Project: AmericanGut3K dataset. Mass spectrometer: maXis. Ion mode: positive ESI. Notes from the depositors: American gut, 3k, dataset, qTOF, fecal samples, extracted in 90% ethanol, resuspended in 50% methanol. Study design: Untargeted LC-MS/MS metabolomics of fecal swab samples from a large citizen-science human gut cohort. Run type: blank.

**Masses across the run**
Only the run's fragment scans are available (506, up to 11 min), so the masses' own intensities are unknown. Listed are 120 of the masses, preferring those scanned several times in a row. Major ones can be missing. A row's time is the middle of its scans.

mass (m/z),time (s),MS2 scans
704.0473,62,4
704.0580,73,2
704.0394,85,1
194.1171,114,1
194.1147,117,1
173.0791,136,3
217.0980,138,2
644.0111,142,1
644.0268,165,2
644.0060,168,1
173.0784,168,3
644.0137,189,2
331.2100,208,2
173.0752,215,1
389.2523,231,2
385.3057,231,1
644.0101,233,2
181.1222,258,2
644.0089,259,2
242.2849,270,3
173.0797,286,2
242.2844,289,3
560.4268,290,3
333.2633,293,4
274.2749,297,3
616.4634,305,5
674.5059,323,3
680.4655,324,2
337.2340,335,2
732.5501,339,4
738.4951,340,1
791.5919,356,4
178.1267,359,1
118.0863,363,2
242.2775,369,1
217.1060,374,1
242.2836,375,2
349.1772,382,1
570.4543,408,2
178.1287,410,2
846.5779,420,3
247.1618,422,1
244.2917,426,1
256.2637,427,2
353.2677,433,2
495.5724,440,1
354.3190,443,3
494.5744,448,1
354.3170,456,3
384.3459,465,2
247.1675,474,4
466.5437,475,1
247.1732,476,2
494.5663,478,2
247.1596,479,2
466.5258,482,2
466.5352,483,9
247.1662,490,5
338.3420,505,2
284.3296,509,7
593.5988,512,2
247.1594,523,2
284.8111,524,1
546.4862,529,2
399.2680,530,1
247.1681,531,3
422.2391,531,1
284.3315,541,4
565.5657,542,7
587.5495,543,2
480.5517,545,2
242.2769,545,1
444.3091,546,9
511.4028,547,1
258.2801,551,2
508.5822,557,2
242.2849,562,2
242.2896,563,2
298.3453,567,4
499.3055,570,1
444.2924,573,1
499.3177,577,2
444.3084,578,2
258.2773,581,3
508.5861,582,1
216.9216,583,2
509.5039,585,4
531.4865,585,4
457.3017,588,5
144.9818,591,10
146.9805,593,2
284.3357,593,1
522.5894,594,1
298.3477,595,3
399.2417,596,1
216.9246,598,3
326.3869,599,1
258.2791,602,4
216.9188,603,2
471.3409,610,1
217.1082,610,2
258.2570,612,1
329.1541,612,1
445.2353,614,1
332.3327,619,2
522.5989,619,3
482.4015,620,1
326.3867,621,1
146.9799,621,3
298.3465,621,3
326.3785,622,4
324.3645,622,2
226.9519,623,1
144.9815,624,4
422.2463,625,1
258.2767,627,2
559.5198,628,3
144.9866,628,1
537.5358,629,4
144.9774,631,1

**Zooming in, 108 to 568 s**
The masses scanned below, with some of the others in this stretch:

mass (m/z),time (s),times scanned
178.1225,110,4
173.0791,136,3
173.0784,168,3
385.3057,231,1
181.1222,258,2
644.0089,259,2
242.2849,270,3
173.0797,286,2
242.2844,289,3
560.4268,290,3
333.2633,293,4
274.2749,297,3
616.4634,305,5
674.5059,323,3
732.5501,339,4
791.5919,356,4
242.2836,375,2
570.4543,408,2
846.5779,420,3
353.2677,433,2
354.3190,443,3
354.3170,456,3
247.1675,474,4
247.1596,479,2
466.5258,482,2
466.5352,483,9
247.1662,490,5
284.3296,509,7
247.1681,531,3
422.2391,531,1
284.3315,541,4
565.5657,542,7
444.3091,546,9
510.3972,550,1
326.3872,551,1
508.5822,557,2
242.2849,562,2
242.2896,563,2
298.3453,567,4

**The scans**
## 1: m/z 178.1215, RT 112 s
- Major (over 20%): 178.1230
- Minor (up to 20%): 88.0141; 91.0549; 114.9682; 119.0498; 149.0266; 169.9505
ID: Composition C11H16NO+; not identified further. This scan alone may not settle the call. Estimated probability 0.94.
Peak assignments: 91.0549 = C7H7+ (loss of C4H9NO); 119.0498 = C8H7O+ (loss of C3H9N); 178.1230 = C11H16NO+ precursor
Chance of each structure for C11H16NO [M]+: trimethyl(phenacyl)azanium, C[N+](C)(C)CC(=O)c1ccccc1 23%; (2-formylphenyl)methyl-trimethylazanium, C[N+](C)(C)Cc1ccccc1C=O 14%; [(E)-2-(4-hydroxyphenyl)ethenyl]-trimethylazanium, C[N+](C)(C)C=Cc1ccc(O)cc1 10%; trimethyl-(4-methylbenzoyl)azanium, Cc1ccc(C(=O)[N+](C)(C)C)cc1 4%; something else 49%

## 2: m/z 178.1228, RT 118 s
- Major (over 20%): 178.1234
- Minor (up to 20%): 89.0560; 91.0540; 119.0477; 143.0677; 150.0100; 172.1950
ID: Composition C11H16NO+; not identified further.

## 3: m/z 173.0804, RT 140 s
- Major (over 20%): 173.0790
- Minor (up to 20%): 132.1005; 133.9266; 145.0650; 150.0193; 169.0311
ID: Tentative composition C8H13O4+.

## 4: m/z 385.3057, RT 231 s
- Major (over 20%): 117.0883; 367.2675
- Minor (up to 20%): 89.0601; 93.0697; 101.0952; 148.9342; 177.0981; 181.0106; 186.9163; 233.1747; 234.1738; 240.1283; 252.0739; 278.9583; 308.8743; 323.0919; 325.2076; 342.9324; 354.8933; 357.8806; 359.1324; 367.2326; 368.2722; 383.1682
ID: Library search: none. No confident formula. Low-mass fragments fit 93.0697 C7H9+, 89.0601 C4H9O2+.

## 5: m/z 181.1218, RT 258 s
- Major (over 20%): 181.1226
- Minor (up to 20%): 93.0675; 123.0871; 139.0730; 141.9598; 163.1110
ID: [M+H]+ of C11H16O2; a weak lead is Dihydroactinidiolide, CC1(C)CCCC2(C)OC(=O)C=C12 or something close to it.

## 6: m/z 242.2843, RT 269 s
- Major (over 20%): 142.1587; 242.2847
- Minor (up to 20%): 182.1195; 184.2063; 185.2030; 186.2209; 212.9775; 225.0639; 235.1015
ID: [M]+ of C16H36N, probably Tetrabutylammonium, CCCC[N+](CCCC)(CCCC)CCCC. This scan alone may not settle the call. Estimated probability 0.85.
Peak assignments: 142.1587 = C9H20N+; 184.2063 = C12H26N+ (loss of C4H10); 186.2209 = C12H28N+ (loss of C4H8); 242.2847 = C16H36N+ precursor
Chance of each structure for C16H36N [M]+: Tetrabutylammonium, CCCC[N+](CCCC)(CCCC)CCCC 85%; something else 15%

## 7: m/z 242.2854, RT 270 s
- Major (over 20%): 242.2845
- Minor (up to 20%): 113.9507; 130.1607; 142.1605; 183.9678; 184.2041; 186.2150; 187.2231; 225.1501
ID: Composition C16H36N+; not identified further. This scan alone may not settle the call.

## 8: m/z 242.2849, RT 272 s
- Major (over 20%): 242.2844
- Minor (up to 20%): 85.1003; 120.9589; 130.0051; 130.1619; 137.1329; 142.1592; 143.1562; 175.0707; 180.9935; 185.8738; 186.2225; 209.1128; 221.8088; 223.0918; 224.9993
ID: Composition C16H36N+; not identified further.

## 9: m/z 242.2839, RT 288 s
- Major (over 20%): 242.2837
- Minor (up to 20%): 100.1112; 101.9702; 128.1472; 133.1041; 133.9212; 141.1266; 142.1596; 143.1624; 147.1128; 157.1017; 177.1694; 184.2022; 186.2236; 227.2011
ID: [M]+ of C16H36N, probably Tetrabutylammonium, CCCC[N+](CCCC)(CCCC)CCCC. Estimated probability 0.88. Likely class: Organonitrogen compounds. This scan alone may not settle the call.
Peak assignments: 100.1112 = C6H14N+; 142.1596 = C9H20N+; 242.2837 = C16H36N+ precursor
Chance of each structure for C16H36N [M]+: Tetrabutylammonium, CCCC[N+](CCCC)(CCCC)CCCC 88%; something else 12%

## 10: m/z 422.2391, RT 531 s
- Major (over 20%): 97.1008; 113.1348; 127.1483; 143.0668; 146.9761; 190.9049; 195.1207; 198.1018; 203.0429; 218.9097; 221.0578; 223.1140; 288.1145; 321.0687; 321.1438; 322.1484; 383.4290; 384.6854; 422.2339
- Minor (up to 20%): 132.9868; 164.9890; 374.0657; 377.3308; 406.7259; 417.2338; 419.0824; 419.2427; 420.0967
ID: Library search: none. No confident formula. Low-mass fragments fit 127.1483 C9H19+, 97.1008 C7H13+.

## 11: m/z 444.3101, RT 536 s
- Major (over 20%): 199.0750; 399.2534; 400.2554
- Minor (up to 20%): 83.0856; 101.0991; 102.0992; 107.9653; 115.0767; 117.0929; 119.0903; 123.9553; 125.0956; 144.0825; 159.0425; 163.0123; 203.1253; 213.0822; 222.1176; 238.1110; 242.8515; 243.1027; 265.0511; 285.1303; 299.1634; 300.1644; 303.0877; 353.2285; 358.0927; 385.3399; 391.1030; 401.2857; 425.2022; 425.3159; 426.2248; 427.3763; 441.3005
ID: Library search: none. No confident formula. Mass differences fit C2H7N to 399.2534. Low-mass fragments fit 83.0856 C6H11+.

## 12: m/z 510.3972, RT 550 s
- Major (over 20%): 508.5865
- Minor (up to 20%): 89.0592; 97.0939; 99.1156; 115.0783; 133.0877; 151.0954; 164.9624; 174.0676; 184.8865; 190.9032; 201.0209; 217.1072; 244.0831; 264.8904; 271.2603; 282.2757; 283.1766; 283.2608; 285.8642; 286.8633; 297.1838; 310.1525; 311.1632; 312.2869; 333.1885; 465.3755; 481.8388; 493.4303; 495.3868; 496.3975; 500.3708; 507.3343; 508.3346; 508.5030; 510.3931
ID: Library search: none. No confident formula. Low-mass fragments fit 99.1156 C7H15+, 89.0592 C4H9O2+.

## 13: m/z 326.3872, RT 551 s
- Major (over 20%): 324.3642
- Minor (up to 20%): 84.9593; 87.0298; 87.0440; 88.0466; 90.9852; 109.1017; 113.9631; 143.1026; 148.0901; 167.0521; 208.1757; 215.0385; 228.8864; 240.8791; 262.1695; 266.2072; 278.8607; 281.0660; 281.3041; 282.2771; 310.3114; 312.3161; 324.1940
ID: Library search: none. No confident formula. Low-mass fragments fit 109.1017 C8H13+, 87.0440 C4H7O2+.

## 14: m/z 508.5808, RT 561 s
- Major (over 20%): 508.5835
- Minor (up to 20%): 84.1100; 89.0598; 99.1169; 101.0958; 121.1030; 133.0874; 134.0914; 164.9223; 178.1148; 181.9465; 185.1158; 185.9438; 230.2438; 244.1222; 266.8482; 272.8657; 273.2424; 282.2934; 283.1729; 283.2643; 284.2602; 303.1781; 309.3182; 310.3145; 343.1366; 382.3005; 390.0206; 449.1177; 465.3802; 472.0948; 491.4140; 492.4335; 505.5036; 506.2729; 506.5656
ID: Tentative composition C35H74N+.

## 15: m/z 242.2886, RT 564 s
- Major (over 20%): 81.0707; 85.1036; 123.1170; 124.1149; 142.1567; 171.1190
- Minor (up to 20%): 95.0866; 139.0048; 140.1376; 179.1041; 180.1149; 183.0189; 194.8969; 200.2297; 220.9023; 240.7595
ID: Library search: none. No confident formula.

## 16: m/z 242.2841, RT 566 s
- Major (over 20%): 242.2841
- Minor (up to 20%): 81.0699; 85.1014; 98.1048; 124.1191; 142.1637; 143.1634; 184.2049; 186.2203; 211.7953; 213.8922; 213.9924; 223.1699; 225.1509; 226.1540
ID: Composition C16H36N+; not identified further.

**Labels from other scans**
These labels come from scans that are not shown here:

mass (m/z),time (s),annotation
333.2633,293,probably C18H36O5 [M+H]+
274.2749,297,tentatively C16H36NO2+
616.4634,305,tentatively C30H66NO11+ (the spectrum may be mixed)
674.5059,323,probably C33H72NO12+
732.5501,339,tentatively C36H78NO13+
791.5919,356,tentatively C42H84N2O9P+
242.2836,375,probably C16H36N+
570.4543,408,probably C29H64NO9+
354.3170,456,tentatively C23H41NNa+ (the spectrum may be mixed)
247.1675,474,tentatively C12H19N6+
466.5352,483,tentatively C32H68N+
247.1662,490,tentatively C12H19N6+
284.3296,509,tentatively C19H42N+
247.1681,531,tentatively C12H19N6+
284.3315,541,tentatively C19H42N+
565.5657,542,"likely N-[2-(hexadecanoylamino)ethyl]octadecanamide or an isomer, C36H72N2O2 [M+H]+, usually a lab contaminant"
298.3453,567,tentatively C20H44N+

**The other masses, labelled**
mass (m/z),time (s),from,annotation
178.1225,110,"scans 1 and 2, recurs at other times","probably C11H16NO+ (perhaps background, or a peak's tail)"
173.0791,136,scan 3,tentatively C8H13O4+
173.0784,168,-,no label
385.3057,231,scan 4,no label
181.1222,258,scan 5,"tentatively Dihydroactinidiolide or an isomer, C11H16O2 [M+H]+"
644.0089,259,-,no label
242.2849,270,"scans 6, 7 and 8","likely Tetrabutylammonium, C16H36N [M]+, usually a lab contaminant"
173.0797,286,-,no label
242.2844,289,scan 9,"likely Tetrabutylammonium, C16H36N [M]+, usually a lab contaminant"
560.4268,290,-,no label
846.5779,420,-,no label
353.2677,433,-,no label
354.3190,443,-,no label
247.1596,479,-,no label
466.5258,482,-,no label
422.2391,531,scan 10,no label
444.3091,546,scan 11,no label
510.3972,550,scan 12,no label
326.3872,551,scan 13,no label
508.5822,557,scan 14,tentatively C35H74N+
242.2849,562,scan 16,probably C16H36N+
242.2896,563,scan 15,no label